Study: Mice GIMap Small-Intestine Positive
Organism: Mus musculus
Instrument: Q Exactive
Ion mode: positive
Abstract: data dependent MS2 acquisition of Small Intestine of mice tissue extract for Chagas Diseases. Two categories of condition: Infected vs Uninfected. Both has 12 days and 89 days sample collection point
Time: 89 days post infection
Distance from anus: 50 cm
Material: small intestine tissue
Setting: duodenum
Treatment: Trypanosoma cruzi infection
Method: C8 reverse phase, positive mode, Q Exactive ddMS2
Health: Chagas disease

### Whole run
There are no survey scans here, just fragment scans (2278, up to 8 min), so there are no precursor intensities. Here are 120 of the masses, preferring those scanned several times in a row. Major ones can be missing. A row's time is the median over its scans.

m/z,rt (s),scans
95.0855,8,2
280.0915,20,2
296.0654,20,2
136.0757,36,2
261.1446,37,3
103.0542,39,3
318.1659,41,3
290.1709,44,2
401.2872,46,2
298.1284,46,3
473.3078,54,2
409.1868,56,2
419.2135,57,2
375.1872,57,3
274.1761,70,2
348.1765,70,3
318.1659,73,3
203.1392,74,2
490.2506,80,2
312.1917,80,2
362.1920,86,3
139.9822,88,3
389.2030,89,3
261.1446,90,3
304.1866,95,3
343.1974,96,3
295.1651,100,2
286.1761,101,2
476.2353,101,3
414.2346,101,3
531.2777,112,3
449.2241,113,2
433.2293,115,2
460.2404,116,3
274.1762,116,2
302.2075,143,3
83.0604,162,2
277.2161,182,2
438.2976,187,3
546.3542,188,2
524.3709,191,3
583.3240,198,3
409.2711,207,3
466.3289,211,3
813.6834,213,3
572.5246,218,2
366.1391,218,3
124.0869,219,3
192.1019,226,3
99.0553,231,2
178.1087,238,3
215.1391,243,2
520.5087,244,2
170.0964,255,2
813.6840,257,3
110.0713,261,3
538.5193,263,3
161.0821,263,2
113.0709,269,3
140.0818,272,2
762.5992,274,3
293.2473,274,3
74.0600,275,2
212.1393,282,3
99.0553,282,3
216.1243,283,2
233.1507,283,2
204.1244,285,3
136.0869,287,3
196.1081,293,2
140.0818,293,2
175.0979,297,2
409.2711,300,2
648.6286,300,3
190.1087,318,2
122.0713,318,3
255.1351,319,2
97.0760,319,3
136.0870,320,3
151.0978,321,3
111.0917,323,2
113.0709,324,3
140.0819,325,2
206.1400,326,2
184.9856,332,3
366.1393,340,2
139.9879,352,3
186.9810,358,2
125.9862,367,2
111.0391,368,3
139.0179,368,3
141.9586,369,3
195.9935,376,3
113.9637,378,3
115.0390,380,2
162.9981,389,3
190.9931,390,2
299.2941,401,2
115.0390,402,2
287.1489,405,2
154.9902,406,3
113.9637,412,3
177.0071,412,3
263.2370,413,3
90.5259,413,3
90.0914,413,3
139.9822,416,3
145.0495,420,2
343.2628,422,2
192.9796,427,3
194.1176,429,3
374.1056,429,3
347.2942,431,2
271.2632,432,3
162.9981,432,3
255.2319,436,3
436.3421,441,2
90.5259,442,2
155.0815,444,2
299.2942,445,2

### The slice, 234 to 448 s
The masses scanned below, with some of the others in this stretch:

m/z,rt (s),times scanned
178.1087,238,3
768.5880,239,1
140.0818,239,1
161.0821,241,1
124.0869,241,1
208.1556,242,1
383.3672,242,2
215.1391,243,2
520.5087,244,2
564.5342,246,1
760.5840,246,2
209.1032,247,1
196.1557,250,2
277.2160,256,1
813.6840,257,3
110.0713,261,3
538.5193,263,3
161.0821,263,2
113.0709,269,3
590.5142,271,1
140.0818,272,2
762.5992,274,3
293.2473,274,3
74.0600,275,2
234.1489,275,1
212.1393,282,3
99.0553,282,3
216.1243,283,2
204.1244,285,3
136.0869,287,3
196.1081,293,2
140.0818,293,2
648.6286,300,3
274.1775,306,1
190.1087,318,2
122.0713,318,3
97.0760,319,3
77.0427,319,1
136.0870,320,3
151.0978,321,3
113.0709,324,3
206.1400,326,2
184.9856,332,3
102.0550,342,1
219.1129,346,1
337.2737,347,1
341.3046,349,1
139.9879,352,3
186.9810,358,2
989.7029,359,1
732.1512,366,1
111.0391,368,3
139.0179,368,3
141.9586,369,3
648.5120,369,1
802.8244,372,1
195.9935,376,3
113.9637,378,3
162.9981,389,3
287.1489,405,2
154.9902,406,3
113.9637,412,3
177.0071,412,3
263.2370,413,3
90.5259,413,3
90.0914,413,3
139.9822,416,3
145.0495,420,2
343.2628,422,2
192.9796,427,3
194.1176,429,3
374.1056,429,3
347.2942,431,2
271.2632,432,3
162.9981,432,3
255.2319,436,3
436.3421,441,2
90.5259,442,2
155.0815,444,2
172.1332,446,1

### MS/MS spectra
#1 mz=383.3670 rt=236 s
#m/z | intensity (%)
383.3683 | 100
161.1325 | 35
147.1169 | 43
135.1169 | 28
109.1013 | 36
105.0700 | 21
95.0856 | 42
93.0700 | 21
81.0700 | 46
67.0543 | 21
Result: The ion is C28H47+. Estimated probability 1.00.
Fragment ions: 383.3683 C28H47+ (precursor); 161.1325 C12H17+; 147.1169 C11H15+; 135.1169 C10H15+; 109.1013 C8H13+; 105.0700 C8H9+; 95.0856 C7H11+; 93.0700 C7H9+; 81.0700 C6H9+; 67.0543 C5H7+

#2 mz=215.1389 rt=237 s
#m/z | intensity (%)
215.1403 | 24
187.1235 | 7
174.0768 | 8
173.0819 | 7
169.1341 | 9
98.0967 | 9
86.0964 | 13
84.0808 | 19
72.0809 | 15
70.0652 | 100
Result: Tentative: H-Pro-Val-OH (C10H18N2O3, [M+H]+), CC(C)C(NC(=O)C1CCCN1)C(=O)O, or a close isomer.
Fragment ions: 215.1403 C10H19N2O3+ (precursor); 169.1341 C9H17N2O+; 86.0964 C5H12N+; 84.0808 C5H10N+; 72.0809 C4H10N+; 70.0652 C4H8N+

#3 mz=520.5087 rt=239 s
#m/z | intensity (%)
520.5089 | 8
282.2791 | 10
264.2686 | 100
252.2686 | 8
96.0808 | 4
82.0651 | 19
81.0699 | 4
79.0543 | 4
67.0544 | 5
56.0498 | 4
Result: Fragments are those of a ceramide. Mass fits Cer 18:1;O2/16:0, C34H67NO3, as [M+H-H2O]+. Double-bond positions are not determined.
Fragment ions: 520.5089 C34H66NO2+ (precursor); 282.2791 C18H36NO+; 264.2686 C18H34N+; 252.2686 C17H34N+; 96.0808 C6H10N+; 82.0651 C5H8N+; 81.0699 C6H9+; 67.0544 C5H7+; 56.0498 C3H6N+

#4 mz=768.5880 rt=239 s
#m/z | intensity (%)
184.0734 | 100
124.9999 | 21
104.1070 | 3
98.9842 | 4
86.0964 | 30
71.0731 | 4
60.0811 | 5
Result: Level 3: PC O-36:4 | C44H82NO7P | [M+H]+.
Fragment ions: 184.0734 C5H15NO4P+; 124.9999 C2H6O4P+; 98.9842 H4O4P+; 86.0964 C5H12N+; 60.0811 C3H10N+

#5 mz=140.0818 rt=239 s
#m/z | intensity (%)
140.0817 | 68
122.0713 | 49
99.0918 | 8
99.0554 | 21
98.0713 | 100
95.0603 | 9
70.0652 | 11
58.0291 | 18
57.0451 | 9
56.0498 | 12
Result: Ion C6H10N3O+, likely [M+H]+ of C6H9N3O; structure open. Estimated probability 0.84.
Fragment ions: 140.0817 C6H10N3O+ (precursor); 122.0713 C6H8N3+; 99.0554 C4H7N2O+; 98.0713 C4H8N3+; 95.0603 C5H7N2+; 70.0652 C4H8N+; 58.0291 C2H4NO+; 57.0451 C2H5N2+; 56.0498 C3H6N+

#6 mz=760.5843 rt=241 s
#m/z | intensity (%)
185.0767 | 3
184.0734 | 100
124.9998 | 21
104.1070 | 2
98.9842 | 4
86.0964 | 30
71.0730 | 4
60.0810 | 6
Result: PC 34:1, C42H82NO8P, [M+H]+; phosphatidylcholine by its class-specific fragments.
Fragment ions: 184.0734 C5H15NO4P+; 124.9998 C2H6O4P+; 98.9842 H4O4P+; 86.0964 C5H12N+; 60.0810 C3H10N+

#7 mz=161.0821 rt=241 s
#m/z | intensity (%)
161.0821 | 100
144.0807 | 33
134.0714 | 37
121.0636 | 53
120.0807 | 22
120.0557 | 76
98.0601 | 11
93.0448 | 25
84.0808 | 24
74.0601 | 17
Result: The ion is C8H9N4+. Estimated probability 1.00.
Fragment ions: 161.0821 C8H9N4+ (precursor); 134.0714 C7H8N3+; 121.0636 C6H7N3+•; 120.0557 C6H6N3+; 93.0448 C5H5N2+

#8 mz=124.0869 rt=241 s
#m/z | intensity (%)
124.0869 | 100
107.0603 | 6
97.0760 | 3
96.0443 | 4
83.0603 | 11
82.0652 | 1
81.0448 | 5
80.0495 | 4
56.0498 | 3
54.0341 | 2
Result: The ion is C6H10N3+. Estimated probability 1.00.
Fragment ions: 124.0869 C6H10N3+ (precursor); 107.0603 C6H7N2+; 97.0760 C5H9N2+; 83.0603 C4H7N2+; 82.0652 C5H8N+; 81.0448 C4H5N2+; 80.0495 C5H6N+; 56.0498 C3H6N+; 54.0341 C3H4N+

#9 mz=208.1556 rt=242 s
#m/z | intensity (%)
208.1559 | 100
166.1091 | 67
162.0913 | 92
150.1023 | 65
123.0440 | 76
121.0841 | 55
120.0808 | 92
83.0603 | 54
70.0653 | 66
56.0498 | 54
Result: The ion is C10H18N5+. Estimated probability 0.93.
Fragment ions: 208.1559 C10H18N5+ (precursor); 166.1091 C7H12N5+; 150.1023 C8H12N3+; 120.0808 C8H10N+; 83.0603 C4H7N2+; 70.0653 C4H8N+; 56.0498 C3H6N+

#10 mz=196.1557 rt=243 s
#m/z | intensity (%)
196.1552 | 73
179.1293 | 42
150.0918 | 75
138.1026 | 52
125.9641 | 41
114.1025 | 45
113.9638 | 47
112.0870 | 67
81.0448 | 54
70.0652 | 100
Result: The ion is C9H18N5+. Estimated probability 0.91.
Fragment ions: 196.1552 C9H18N5+ (precursor); 179.1293 C9H15N4+; 138.1026 C7H12N3+; 114.1025 C5H12N3+; 112.0870 C5H10N3+; 81.0448 C4H5N2+; 70.0652 C4H8N+

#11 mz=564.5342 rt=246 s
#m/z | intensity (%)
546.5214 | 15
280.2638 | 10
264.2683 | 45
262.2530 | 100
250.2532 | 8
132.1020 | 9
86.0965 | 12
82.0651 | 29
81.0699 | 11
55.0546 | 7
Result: ceramide; Cer 36:2;O2; C36H69NO3; [M+H]+. Only the total of carbons and double bonds is known.
Fragment ions: 280.2638 C18H34NO+; 264.2683 C18H34N+; 262.2530 C18H32N+; 250.2532 C17H32N+; 132.1020 C6H14NO2+; 82.0651 C5H8N+; 81.0699 C6H9+; 55.0546 C4H7+

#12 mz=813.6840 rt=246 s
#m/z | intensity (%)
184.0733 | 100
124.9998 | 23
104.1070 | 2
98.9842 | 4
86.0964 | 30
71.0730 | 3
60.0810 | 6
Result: sphingomyelin; SM 42:2;O2; C47H93N2O6P; [M+H]+. Only the total of carbons and double bonds is known.
Fragment ions: 184.0733 C5H15NO4P+; 124.9998 C2H6O4P+; 86.0964 C5H12N+; 60.0810 C3H10N+

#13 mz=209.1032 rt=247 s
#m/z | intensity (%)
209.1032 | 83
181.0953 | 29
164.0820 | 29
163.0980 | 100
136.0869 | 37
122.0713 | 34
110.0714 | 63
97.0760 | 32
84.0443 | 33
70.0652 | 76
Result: The ion is C9H13N4O2+. Estimated probability 0.99.
Fragment ions: 209.1032 C9H13N4O2+ (precursor); 164.0820 C8H10N3O+; 163.0980 C8H11N4+; 136.0869 C7H10N3+; 122.0713 C6H8N3+; 110.0714 C5H8N3+; 97.0760 C5H9N2+; 84.0443 C4H6NO+; 70.0652 C4H8N+
Possible structures for C9H14N4O3 [M+H-H2O]+ (probability): 22% Carnosine, NCCC(=O)NC(Cc1cnc[nH]1)C(=O)O; 78% not listed

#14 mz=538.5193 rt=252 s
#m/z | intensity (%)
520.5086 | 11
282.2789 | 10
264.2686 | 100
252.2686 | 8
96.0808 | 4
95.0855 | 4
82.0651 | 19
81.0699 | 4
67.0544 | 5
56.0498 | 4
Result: [M+H]+ of Cer 18:1;O2/16:0, C34H67NO3 (rule-based lipid annotation).
Fragment ions: 520.5086 C34H66NO2+; 282.2789 C18H36NO+; 264.2686 C18H34N+; 252.2686 C17H34N+; 96.0808 C6H10N+; 82.0651 C5H8N+; 67.0544 C5H7+; 56.0498 C3H6N+

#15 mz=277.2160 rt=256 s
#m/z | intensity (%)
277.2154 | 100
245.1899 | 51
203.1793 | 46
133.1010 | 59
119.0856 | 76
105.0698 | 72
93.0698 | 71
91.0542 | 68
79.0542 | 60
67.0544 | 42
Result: Losses from the precursor: CH4O to 245.1899. Fragments with one fitting formula: 133.1010 C10H13+, 119.0856 C9H11+, 105.0698 C8H9+, 93.0698 C7H9+, 91.0542 C7H7+, 79.0542 C6H7+, 67.0544 C5H7+.

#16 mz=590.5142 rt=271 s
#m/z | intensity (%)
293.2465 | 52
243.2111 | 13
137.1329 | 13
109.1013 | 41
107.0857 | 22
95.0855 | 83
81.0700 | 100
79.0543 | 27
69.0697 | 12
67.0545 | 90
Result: Ion C37H68NO4+, likely [M+NH4]+ of C37H64O4; structure open. Estimated probability 0.79.
Fragment ions: 243.2111 C18H27+; 137.1329 C10H17+; 109.1013 C8H13+; 107.0857 C8H11+; 95.0855 C7H11+; 81.0700 C6H9+; 79.0543 C6H7+; 69.0697 C5H9+; 67.0545 C5H7+

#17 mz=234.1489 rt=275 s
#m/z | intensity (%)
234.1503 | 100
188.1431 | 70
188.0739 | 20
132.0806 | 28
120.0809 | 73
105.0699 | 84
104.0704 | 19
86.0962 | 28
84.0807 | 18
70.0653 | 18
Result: The ion is C14H20NO2+. Estimated probability 0.99.
Fragment ions: 234.1503 C14H20NO2+ (precursor); 188.1431 C13H18N+; 132.0806 C9H10N+; 120.0809 C8H10N+; 105.0699 C8H9+; 104.0704 C4H10NO2+; 86.0962 C5H12N+; 84.0807 C5H10N+; 70.0653 C4H8N+

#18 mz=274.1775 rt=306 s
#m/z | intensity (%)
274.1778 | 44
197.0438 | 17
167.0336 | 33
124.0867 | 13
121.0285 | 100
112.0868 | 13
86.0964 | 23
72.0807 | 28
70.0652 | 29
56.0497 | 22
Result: Ion formula probably C13H20N7+. Another ion of the same compound would help confirm this. Estimated probability 0.72.
Fragment ions: 274.1778 C13H20N7+ (precursor); 124.0867 C6H10N3+; 112.0868 C5H10N3+; 86.0964 C5H12N+; 72.0807 C4H10N+; 70.0652 C4H8N+; 56.0497 C3H6N+

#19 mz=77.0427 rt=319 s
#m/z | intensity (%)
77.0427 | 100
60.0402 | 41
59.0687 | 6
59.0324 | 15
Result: The ion is C2H6NO2+. The selected precursor is its M+1 isotope peak.

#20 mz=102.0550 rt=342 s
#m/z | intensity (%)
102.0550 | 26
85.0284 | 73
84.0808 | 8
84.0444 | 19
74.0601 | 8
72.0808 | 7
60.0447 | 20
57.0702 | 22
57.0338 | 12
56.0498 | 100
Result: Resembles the [M+H-H2O]+ spectrum of 5-aminopentanoate (NCCCCC(=O)O, m/z 100.0757); the precursor differs by +O -CH2. That gives C4H8NO2+. The link is tentative.
Fragment ions: 102.0550 C4H8NO2+ (precursor); 85.0284 C4H5O2+; 84.0444 C4H6NO+; 74.0601 C3H8NO+; 60.0447 C2H6NO+; 57.0338 C3H5O+; 56.0498 C3H6N+

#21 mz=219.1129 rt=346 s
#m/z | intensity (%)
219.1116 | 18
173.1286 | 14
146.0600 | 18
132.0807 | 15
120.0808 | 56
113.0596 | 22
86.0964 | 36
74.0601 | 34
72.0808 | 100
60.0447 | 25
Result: The ion is C12H15N2O2+. Estimated probability 0.98.
Fragment ions: 219.1116 C12H15N2O2+ (precursor); 146.0600 C9H8NO+; 132.0807 C9H10N+; 120.0808 C8H10N+; 113.0596 C6H9O2+; 74.0601 C3H8NO+; 72.0808 C4H10N+; 60.0447 C2H6NO+

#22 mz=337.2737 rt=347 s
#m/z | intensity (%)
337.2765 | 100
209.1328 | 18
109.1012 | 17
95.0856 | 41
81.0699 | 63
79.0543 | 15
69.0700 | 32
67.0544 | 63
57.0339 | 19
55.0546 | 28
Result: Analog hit: MG 18:1 | [M+H-H2O]+ | delta -2.0157 | -H2. That gives C21H37O3+. The formula is firmer than the structure.
Fragment ions: 337.2765 C21H37O3+ (precursor); 109.1012 C8H13+; 95.0856 C7H11+; 81.0699 C6H9+; 79.0543 C6H7+; 69.0700 C5H9+; 67.0544 C5H7+; 57.0339 C3H5O+; 55.0546 C4H7+

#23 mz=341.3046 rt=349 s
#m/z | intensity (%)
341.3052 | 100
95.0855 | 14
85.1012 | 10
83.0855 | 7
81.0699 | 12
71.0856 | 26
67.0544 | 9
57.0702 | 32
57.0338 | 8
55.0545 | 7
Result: Fragments with one fitting formula: 95.0855 C7H11+, 85.1012 C6H13+, 83.0855 C6H11+, 81.0699 C6H9+, 71.0856 C5H11+, 67.0544 C5H7+, 57.0702 C4H9+, 57.0338 C3H5O+, 55.0545 C4H7+.

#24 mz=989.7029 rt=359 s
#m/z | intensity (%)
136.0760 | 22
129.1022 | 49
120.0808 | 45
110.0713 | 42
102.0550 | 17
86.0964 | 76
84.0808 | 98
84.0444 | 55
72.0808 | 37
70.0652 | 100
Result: Fragments with one fitting formula: 136.0760 C8H10NO+, 129.1022 C6H13N2O+, 120.0808 C8H10N+, 110.0713 C5H8N3+, 102.0550 C4H8NO2+, 86.0964 C5H12N+, 84.0808 C5H10N+, 84.0444 C4H6NO+, 72.0808 C4H10N+, 70.0652 C4H8N+.

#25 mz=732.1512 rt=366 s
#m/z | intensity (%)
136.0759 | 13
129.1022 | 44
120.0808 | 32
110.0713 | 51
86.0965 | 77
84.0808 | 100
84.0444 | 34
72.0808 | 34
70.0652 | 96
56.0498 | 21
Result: Candidate ion formulas, none certain: C31H30N3O18+ 0.54. The first would be C31H29N3O18 as [M+H]+. Assuming C31H30N3O18+: fragment formulas: 136.0759 C8H10NO+, 129.1022 C6H13N2O+, 120.0808 C8H10N+, 110.0713 C5H8N3+, 86.0965 C5H12N+, 84.0808 C5H10N+, 84.0444 C4H6NO+, 72.0808 C4H10N+, 70.0652 C4H8N+, 56.0498 C3H6N+.

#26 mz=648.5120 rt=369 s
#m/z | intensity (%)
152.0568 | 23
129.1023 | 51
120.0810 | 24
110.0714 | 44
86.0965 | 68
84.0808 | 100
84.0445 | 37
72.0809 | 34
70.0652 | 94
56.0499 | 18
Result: Fragments with one fitting formula: 129.1023 C6H13N2O+, 120.0810 C8H10N+, 110.0714 C5H8N3+, 86.0965 C5H12N+, 84.0808 C5H10N+, 84.0445 C4H6NO+, 72.0809 C4H10N+, 70.0652 C4H8N+, 56.0499 C3H6N+.

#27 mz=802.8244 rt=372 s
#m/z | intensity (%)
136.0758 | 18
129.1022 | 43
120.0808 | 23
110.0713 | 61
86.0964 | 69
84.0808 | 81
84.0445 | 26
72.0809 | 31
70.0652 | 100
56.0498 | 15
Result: Fragments with one fitting formula: 136.0758 C8H10NO+, 129.1022 C6H13N2O+, 120.0808 C8H10N+, 110.0713 C5H8N3+, 86.0964 C5H12N+, 84.0808 C5H10N+, 84.0445 C4H6NO+, 72.0809 C4H10N+, 70.0652 C4H8N+, 56.0498 C3H6N+.

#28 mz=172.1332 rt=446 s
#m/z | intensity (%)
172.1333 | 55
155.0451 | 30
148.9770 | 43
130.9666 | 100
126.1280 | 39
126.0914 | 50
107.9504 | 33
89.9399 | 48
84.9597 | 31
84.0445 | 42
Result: Ion C9H18NO2+, likely [M+H]+ of C9H17NO2; structure open.

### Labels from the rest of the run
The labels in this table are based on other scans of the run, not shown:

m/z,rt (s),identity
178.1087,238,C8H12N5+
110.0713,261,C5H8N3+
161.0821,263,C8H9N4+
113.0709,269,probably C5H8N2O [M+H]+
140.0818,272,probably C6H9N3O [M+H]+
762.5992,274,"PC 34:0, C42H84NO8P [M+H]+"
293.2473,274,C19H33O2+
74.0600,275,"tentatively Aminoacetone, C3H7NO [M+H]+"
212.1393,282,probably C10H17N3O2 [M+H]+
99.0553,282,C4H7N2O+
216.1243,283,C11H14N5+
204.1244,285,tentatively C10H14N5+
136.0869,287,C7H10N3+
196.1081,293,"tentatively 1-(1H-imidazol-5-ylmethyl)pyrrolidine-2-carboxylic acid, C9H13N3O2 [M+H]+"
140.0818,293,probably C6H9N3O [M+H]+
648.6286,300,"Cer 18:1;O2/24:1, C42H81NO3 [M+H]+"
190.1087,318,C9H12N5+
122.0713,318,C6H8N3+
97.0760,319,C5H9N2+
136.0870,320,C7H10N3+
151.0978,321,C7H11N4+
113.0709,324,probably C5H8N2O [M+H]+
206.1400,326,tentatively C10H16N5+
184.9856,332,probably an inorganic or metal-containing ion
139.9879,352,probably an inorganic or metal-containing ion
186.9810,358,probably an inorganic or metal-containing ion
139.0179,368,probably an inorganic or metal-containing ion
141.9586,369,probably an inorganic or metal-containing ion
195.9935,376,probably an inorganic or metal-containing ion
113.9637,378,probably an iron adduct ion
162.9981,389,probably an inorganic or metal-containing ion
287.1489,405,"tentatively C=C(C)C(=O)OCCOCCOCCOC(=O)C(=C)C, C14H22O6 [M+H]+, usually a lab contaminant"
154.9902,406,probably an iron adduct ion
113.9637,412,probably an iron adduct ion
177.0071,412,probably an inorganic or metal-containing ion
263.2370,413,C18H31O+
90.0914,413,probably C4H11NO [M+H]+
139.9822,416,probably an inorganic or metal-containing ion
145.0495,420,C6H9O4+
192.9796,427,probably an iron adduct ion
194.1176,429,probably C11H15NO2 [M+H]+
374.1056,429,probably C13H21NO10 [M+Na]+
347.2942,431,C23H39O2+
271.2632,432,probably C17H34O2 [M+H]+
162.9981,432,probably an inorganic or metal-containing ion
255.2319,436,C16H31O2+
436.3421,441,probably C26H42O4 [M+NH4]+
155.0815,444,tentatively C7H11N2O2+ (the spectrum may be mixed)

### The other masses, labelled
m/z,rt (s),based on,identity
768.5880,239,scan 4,"PC O-36:4, C44H82NO7P [M+H]+"
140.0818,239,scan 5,probably C6H9N3O [M+H]+
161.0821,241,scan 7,C8H9N4+
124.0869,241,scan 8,C6H10N3+
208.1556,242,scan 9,C10H18N5+
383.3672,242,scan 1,C28H47+
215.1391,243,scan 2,"tentatively H-Pro-Val-OH or an isomer, C10H18N2O3 [M+H]+"
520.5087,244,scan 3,"Cer 18:1;O2/16:0, C34H67NO3 [M+H-H2O]+"
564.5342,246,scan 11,"Cer 36:2;O2, C36H69NO3 [M+H]+"
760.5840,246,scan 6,"PC 34:1, C42H82NO8P [M+H]+"
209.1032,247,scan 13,C9H13N4O2+
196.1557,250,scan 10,C9H18N5+
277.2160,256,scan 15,unassigned
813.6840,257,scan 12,"SM 42:2;O2, C47H93N2O6P [M+H]+"
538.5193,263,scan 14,"Cer 18:1;O2/16:0, C34H67NO3 [M+H]+"
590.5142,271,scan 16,probably C37H64O4 [M+NH4]+
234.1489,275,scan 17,C14H20NO2+
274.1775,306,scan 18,tentatively C13H20N7+
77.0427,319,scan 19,perhaps an isotope peak of C2H6NO2+
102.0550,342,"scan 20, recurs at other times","C4H8NO2+ (perhaps background, or a peak's tail)"
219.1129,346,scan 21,C12H15N2O2+
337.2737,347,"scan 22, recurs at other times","C21H37O3+ (perhaps background, or a peak's tail)"
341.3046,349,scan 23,unassigned
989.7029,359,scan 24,unassigned
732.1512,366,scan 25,unassigned
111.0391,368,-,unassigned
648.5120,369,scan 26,unassigned
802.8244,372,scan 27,unassigned
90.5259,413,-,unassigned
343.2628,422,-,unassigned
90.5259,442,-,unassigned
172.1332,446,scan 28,probably C9H17NO2 [M+H]+